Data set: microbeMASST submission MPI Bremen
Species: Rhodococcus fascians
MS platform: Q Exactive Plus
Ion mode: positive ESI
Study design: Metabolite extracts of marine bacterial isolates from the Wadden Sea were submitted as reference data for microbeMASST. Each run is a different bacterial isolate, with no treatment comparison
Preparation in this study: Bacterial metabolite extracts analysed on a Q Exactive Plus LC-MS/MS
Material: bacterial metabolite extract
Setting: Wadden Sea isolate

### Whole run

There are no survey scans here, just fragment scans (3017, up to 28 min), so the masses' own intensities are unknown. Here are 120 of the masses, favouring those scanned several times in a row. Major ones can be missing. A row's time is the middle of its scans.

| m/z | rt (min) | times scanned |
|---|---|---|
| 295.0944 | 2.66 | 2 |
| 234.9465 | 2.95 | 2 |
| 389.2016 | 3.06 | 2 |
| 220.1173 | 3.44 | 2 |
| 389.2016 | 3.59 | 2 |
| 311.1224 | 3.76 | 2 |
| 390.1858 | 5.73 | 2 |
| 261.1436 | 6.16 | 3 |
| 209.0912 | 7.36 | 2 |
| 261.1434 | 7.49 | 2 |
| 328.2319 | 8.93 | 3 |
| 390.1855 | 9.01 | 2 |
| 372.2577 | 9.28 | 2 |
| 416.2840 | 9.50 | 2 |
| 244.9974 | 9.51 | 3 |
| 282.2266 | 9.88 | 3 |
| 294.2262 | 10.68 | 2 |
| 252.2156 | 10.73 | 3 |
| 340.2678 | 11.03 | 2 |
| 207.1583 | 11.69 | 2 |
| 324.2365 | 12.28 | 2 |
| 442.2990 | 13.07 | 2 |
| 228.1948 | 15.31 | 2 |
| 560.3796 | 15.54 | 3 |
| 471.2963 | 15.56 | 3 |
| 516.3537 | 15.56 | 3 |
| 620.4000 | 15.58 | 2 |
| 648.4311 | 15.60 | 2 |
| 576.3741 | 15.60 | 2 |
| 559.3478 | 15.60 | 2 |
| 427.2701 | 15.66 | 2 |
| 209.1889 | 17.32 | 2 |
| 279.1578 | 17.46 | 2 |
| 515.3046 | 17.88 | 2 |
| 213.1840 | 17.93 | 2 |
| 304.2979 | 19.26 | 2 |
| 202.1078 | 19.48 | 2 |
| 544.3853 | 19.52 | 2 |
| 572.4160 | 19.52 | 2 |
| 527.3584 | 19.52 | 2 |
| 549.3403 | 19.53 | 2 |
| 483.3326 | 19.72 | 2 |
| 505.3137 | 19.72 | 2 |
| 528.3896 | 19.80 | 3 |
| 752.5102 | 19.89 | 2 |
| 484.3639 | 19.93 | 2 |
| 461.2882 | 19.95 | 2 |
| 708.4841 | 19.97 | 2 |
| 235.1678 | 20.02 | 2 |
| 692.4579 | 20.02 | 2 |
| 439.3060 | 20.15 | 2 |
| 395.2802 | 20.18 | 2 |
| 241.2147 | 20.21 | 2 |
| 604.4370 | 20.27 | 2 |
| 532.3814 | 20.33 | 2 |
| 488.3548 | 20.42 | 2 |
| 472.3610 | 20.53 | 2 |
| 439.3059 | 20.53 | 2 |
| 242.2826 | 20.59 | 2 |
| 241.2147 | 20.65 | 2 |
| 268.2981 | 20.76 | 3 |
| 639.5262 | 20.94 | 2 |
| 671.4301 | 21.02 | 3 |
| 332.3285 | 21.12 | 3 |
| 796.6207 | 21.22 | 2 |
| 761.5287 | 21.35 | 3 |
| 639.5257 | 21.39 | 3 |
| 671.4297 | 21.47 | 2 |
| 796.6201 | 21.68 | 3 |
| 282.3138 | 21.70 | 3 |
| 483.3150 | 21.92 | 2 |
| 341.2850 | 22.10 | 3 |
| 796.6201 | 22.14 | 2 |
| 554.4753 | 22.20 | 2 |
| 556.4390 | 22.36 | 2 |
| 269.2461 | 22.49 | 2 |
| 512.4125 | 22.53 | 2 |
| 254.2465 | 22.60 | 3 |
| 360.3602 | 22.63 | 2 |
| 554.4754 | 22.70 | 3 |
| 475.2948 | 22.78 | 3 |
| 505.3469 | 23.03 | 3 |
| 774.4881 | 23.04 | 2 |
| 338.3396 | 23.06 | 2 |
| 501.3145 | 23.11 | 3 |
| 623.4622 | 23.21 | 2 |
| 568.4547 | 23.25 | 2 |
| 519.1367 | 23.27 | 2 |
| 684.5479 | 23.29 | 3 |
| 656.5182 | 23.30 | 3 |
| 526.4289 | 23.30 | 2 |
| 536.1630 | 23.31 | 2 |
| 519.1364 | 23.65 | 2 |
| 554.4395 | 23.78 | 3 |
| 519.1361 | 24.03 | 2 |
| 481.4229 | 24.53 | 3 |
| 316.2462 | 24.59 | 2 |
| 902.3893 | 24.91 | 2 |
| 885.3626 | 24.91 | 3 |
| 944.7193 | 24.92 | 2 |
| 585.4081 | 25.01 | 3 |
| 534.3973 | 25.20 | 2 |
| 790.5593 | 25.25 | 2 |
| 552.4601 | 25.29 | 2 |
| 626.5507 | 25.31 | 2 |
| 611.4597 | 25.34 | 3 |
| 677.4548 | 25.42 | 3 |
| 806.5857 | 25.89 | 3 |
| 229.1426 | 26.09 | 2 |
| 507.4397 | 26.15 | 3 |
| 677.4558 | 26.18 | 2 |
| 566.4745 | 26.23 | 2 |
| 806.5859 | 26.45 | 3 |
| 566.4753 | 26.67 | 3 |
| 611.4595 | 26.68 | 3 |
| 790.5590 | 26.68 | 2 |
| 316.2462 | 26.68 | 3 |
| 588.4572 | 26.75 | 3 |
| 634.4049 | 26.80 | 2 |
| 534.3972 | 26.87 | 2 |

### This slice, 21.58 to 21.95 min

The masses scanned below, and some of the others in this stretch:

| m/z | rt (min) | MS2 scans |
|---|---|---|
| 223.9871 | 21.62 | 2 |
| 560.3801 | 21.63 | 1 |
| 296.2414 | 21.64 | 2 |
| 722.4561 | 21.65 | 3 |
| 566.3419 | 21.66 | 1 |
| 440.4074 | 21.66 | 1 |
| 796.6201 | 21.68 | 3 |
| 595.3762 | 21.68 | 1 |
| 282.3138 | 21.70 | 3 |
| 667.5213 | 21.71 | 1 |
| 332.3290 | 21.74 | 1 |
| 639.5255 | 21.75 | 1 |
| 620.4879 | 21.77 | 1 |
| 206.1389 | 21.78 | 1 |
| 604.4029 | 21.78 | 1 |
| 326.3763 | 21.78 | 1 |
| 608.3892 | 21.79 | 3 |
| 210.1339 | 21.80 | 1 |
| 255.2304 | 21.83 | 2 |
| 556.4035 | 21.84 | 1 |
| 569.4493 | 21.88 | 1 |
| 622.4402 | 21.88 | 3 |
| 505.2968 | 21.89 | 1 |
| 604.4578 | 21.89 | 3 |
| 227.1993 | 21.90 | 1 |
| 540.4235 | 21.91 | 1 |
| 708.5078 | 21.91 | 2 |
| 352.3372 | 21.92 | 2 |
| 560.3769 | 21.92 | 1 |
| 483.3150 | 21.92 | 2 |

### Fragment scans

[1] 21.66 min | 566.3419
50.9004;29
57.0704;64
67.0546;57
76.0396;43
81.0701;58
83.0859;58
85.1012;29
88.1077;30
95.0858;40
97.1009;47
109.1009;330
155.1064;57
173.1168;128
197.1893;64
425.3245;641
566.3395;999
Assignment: Neutral losses: C2H8NO4P to 425.3245. Ranked ion formulas (unconfirmed): C27H53NO9P+, score 0.62; C32H49NNaO6+, score 0.09. The first would be C27H52NO9P as [M+H]+. Assuming C27H53NO9P+: assigned product ions: 425.3245 C25H45O5+, 197.1893 C13H25O+, 173.1168 C9H17O3+, 155.1064 C9H15O2+, 109.1009 C8H13+, 97.1009 C7H13+, 95.0858 C7H11+, 85.1012 C6H13+, 83.0859 C6H11+, 81.0701 C6H9+, 76.0396 C2H6NO2+, 67.0546 C5H7+, 57.0704 C4H9+.

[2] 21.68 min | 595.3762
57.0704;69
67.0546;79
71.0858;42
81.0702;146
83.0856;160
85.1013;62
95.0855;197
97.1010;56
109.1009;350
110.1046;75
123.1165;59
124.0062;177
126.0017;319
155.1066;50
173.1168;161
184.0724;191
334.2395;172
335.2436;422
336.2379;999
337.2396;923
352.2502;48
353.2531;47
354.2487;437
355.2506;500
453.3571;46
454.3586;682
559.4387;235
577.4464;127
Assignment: The ion is C29H57NO9P+. The selected precursor is its M+1 isotope peak.

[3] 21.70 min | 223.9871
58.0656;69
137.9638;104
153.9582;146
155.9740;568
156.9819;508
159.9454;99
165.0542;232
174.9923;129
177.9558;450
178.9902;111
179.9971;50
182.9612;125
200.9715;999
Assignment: Likely inorganic or metal-containing ion. (p = 0.80)

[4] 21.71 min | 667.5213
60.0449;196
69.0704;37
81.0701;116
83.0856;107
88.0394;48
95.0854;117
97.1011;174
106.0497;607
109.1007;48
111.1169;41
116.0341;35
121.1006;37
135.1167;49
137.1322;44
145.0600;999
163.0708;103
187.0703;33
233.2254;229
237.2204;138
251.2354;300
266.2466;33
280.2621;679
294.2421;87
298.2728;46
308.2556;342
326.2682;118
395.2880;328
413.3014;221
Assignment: C38H71N2O7+; most likely C38H70N2O7 as [M+H]+. No structure assigned. (p = 1.00). Class: Carboxylic acids and derivatives.
Possible structures for C38H70N2O7 [M+H]+ (probability):
11% CCCCCCC=CCCCCCCCC(=O)OC(CCCCCCCC)CCCCCCCC(=O)NCC(=O)NC(CO)C(=O)O
3% CC(C)CCCCCCCCC=CCCC(=O)OC(CCCCCCCCCCCC(C)C)CC(=O)NCC(=O)NC(CO)C(=O)O (in silico)
86% something else
Peak assignments:
413.3014 C22H41N2O5+
326.2682 C19H36NO3+
298.2728 C18H36NO2+
294.2421 C18H32NO2+
280.2621 C18H34NO+
237.2204 C16H29O+
233.2254 C17H29+
163.0708 C5H11N2O4+
145.0600 C5H9N2O3+
137.1322 C10H17+
135.1167 C10H15+
111.1169 C8H15+
109.1007 C8H13+
106.0497 C3H8NO3+
97.1011 C7H13+
95.0854 C7H11+
88.0394 C3H6NO2+
83.0856 C6H11+
81.0701 C6H9+
60.0449 C2H6NO+

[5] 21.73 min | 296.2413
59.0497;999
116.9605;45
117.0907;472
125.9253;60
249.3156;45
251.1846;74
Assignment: C14H34NO5+; most likely C14H30O5 as [M+NH4]+. No structure assigned. (p = 0.70).
Possible structures for C14H30O5 [M+NH4]+ (probability):
27% CCOCC(C)OCC(C)OCC(C)OCC(C)O
8% 2-[2-[2-(2-ethoxypropoxy)propoxy]propoxy]propan-1-ol, CCOC(C)COC(C)COC(C)COC(C)CO
3% CCOCCCOCCCOCCCOCCCO (in silico)
62% something else
Peak assignments:
251.1846 C12H27O5+ loss of C2H7N
117.0907 C6H13O2+
59.0497 C3H7O+

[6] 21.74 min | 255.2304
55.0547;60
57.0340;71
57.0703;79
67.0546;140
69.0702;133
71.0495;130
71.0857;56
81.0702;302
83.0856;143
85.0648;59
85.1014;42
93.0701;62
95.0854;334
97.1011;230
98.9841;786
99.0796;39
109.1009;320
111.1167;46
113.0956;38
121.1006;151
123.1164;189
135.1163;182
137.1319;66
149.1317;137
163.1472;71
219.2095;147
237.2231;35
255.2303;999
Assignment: The ion is C16H31O2+. (p = 1.00).
Peak assignments:
255.2303 C16H31O2+ (precursor)
219.2095 C16H27+ loss of 2 H2O
137.1319 C10H17+
135.1163 C10H15+
121.1006 C9H13+
113.0956 C7H13O+
111.1167 C8H15+
109.1009 C8H13+
99.0796 C6H11O+
97.1011 C7H13+
95.0854 C7H11+
93.0701 C7H9+
85.1014 C6H13+
85.0648 C5H9O+
83.0856 C6H11+
81.0702 C6H9+
71.0857 C5H11+
71.0495 C4H7O+
69.0702 C5H9+
67.0546 C5H7+
57.0703 C4H9+
57.0340 C3H5O+
55.0547 C4H7+

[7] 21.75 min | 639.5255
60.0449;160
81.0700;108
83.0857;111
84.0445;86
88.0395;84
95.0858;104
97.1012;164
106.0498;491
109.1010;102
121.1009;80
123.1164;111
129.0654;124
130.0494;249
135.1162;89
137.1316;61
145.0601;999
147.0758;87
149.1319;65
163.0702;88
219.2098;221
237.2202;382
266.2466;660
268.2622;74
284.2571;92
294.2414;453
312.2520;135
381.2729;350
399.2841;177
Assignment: Best ion formula, uncertain: C37H71N2O6+. This scan alone may not settle the call. (p = 0.71).
Peak assignments:
399.2841 C21H39N2O5+
381.2729 C21H37N2O4+
312.2520 C18H34NO3+
294.2414 C18H32NO2+
284.2571 C17H34NO2+
268.2622 C17H34NO+
266.2466 C17H32NO+
237.2202 C16H29O+
219.2098 C16H27+
163.0702 C5H11N2O4+
149.1319 C11H17+
147.0758 C5H11N2O3+
145.0601 C5H9N2O3+
137.1316 C10H17+
135.1162 C10H15+
130.0494 C5H8NO3+
129.0654 C5H9N2O2+
121.1009 C9H13+
109.1010 C8H13+
106.0498 C3H8NO3+
97.1012 C7H13+
95.0858 C7H11+
88.0395 C3H6NO2+
84.0445 C4H6NO+
83.0857 C6H11+
81.0700 C6H9+
60.0449 C2H6NO+

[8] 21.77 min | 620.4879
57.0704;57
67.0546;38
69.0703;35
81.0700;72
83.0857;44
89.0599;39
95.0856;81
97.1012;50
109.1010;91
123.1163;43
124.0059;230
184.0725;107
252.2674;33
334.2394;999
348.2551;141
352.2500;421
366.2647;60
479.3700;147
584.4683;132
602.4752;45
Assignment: [M+H]+ of C34H69NO6S; a weak lead is Sulfobacin A, CC(C)CCCCCCCCCCCC(O)CC(=O)NC(CS(=O)(=O)O)C(O)CCCCCCCCCCCC(C)C or something close to it. (p = 0.54). Class: Fatty Acyls.
Peak assignments:
584.4683 C34H66NO4S+ loss of 2 H2O
352.2500 C17H38NO4S+
348.2551 C18H38NO3S+
334.2394 C17H36NO3S+
124.0059 C2H6NO3S+
109.1010 C8H13+
97.1012 C7H13+
95.0856 C7H11+
83.0857 C6H11+
81.0700 C6H9+
57.0704 C4H9+

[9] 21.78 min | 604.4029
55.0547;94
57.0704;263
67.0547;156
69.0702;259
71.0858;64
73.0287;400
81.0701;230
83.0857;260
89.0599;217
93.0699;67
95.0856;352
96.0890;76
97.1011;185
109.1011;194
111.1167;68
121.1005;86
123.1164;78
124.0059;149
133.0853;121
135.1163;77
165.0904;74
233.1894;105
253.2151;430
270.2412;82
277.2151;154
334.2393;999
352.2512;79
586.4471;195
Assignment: C31H58NO10+; most likely C31H54O10 as [M+NH4]+. No structure assigned. This scan alone may not settle the call. (p = 0.72).
Possible structures for C31H54O10 [M+NH4]+ (probability):
12% CC(C)(C)CC(C)(C)c1ccc(OCCOCCOCCOCCOCCOCCOCCOCCOC=O)cc1 (in silico)
88% something else
Peak assignments:
277.2151 C18H29O2+
270.2412 C16H32NO2+
253.2151 C16H29O2+
233.1894 C16H25O+
165.0904 C10H13O2+
135.1163 C10H15+
133.0853 C6H13O3+
121.1005 C9H13+
111.1167 C8H15+
109.1011 C8H13+
97.1011 C7H13+
95.0856 C7H11+
93.0699 C7H9+
89.0599 C4H9O2+
83.0857 C6H11+
81.0701 C6H9+
73.0287 C3H5O2+
71.0858 C5H11+
69.0702 C5H9+
67.0547 C5H7+
57.0704 C4H9+
55.0547 C4H7+

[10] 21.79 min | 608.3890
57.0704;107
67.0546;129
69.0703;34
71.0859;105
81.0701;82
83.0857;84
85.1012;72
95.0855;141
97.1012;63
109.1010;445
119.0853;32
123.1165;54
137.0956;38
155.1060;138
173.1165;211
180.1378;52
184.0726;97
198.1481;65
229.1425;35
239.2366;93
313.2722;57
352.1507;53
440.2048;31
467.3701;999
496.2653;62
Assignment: The ion is C30H59NO9P+. (p = 0.99). Class: Glycerophospholipids.
Peak assignments:
496.2653 C22H43NO9P+
352.1507 C14H27NO7P+
313.2722 C19H37O3+
239.2366 C16H31O+
198.1481 C11H20NO2+
184.0726 C5H15NO4P+
180.1378 C11H18NO+
173.1165 C9H17O3+
155.1060 C9H15O2+
109.1010 C8H13+
97.1012 C7H13+
95.0855 C7H11+
85.1012 C6H13+
83.0857 C6H11+
81.0701 C6H9+
71.0859 C5H11+
67.0546 C5H7+
57.0704 C4H9+

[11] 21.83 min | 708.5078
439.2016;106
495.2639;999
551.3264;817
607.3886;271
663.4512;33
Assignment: Ranked ion formulas (unconfirmed): C44H71NO4P+, score 0.08.

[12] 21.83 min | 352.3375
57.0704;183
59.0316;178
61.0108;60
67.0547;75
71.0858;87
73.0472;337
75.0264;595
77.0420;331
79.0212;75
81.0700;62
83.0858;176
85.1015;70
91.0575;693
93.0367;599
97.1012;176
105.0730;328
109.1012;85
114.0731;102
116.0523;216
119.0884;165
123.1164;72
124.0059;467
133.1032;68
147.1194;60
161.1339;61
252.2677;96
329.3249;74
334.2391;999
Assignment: Low-mass fragments fit 109.1012 C8H13+, 97.1012 C7H13+, 85.1015 C6H13+, 83.0858 C6H11+, 81.0700 C6H9+, 71.0858 C5H11+, 67.0547 C5H7+, 57.0704 C4H9+.

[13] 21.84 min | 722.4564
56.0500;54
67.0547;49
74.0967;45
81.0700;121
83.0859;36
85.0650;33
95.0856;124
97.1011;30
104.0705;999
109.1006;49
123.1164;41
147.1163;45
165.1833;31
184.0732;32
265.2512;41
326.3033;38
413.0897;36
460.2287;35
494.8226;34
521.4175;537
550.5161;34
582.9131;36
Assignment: Low-mass fragments fit 104.0705 C4H10NO2+, 95.0856 C7H11+, 81.0700 C6H9+, 56.0500 C3H6N+.

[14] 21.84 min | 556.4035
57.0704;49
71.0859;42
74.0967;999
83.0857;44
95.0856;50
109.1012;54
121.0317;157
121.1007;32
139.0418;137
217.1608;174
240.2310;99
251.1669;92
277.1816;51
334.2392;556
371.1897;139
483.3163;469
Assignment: Low-mass fragments fit 109.1012 C8H13+, 95.0856 C7H11+, 74.0967 C4H12N+.

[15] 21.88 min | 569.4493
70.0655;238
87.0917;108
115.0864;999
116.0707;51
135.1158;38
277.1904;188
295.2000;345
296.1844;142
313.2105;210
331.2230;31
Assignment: C32H61N2O6+; most likely C32H60N2O6 as [M+H]+. No structure assigned. (p = 0.93). Class: Carboxylic acids and derivatives.
Peak assignments:
313.2105 C16H29N2O4+
296.1844 C16H26NO4+
295.2000 C16H27N2O3+
277.1904 C16H25N2O2+
116.0707 C5H10NO2+
115.0864 C5H11N2O+
87.0917 C4H11N2+
70.0655 C4H8N+

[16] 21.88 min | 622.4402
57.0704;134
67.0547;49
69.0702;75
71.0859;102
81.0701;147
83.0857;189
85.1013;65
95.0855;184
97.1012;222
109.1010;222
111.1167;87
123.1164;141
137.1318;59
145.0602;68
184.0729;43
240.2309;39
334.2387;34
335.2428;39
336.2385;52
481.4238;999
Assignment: Lipid: PE 27:0 (C32H64NO8P, [M+H]+). Sum composition; the individual chains are not resolved.
Peak assignments:
481.4238 C30H57O4+
137.1318 C10H17+
111.1167 C8H15+
109.1010 C8H13+
97.1012 C7H13+
95.0855 C7H11+
85.1013 C6H13+
83.0857 C6H11+
81.0701 C6H9+
71.0859 C5H11+
69.0702 C5H9+
67.0547 C5H7+
57.0704 C4H9+

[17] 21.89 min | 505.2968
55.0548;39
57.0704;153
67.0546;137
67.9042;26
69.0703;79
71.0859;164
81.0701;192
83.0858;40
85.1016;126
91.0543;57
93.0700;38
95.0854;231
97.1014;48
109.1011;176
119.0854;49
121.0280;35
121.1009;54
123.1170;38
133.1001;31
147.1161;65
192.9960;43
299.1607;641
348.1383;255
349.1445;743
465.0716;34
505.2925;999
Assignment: Low-mass fragments fit 147.1161 C11H15+, 121.1009 C9H13+, 119.0854 C9H11+, 109.1011 C8H13+, 97.1014 C7H13+, 95.0854 C7H11+, 93.0700 C7H9+, 91.0543 C7H7+, 85.1016 C6H13+, 83.0858 C6H11+, 81.0701 C6H9+, 71.0859 C5H11+, 69.0703 C5H9+, 67.0546 C5H7+, 57.0704 C4H9+, 55.0548 C4H7+.

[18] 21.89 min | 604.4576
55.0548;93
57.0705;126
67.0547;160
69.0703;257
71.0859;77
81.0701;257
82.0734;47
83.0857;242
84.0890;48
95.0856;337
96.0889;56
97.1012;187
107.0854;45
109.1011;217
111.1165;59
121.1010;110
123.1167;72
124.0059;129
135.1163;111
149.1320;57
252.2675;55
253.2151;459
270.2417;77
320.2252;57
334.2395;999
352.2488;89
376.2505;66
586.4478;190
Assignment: Best ion formula, uncertain: C33H66NO6S+. (p = 0.81). Class: Fatty Acyls.
Peak assignments:
586.4478 C33H64NO5S+ loss of H2O
376.2505 C19H38NO4S+
334.2395 C17H36NO3S+
320.2252 C16H34NO3S+
270.2417 C16H32NO2+
253.2151 C16H29O2+
252.2675 C17H34N+
149.1320 C11H17+
135.1163 C10H15+
124.0059 C2H6NO3S+
121.1010 C9H13+
111.1165 C8H15+
109.1011 C8H13+
107.0854 C8H11+
97.1012 C7H13+
95.0856 C7H11+
83.0857 C6H11+
81.0701 C6H9+
71.0859 C5H11+
69.0703 C5H9+
67.0547 C5H7+
57.0705 C4H9+
55.0548 C4H7+

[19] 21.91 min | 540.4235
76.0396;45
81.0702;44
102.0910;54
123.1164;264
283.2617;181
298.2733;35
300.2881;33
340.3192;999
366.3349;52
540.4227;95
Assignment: The ion is C31H58NO6+. (p = 0.99). Class: Fatty Acyls.
Peak assignments:
540.4227 C31H58NO6+ (precursor)
366.3349 C23H44NO2+
340.3192 C21H42NO2+
283.2617 C18H35O2+
102.0910 C5H12NO+
81.0702 C6H9+
76.0396 C2H6NO2+

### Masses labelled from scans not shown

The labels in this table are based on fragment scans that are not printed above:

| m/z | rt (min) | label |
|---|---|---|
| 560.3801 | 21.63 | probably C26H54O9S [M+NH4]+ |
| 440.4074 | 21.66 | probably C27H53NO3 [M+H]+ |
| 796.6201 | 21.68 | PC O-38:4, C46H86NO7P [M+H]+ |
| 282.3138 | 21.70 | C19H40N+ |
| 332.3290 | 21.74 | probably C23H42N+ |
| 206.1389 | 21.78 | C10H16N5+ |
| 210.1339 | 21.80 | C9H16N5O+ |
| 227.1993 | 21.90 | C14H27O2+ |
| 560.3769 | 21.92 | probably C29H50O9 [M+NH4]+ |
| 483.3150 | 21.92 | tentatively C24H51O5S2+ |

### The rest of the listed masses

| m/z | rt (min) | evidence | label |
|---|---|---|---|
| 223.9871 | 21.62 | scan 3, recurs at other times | probably an inorganic or metal-containing ion (perhaps background, or a peak's tail) |
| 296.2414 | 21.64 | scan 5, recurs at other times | probably C14H30O5 [M+NH4]+ (perhaps background, or a peak's tail) |
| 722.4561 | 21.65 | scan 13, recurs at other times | unknown (perhaps background, or a peak's tail) |
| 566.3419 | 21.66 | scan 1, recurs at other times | unknown (perhaps background, or a peak's tail) |
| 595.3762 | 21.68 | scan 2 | perhaps an isotope peak of C29H57NO9P+ |
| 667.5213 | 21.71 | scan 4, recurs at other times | probably C38H70N2O7 [M+H]+ (perhaps background, or a peak's tail) |
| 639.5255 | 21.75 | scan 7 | tentatively C37H71N2O6+ |
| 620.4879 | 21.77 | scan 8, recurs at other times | tentatively Sulfobacin A or an isomer, C34H69NO6S [M+H]+ (perhaps background, or a peak's tail) |
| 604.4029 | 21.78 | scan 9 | probably C31H54O10 [M+NH4]+ |
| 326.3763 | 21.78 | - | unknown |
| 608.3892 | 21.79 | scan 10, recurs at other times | C30H59NO9P+ (perhaps background, or a peak's tail) |
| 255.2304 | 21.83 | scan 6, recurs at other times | C16H31O2+ (perhaps background, or a peak's tail) |
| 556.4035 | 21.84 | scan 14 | unknown |
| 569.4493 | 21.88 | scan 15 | probably C32H60N2O6 [M+H]+ |
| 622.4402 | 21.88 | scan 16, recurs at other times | PE 27:0, C32H64NO8P [M+H]+ (perhaps background, or a peak's tail) |
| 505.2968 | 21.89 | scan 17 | unknown |
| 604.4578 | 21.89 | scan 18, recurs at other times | tentatively C33H66NO6S+ (perhaps background, or a peak's tail) |
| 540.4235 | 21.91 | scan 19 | C31H58NO6+ |
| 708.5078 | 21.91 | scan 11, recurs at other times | unknown (perhaps background, or a peak's tail) |
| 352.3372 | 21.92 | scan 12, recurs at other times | unknown (perhaps background, or a peak's tail) |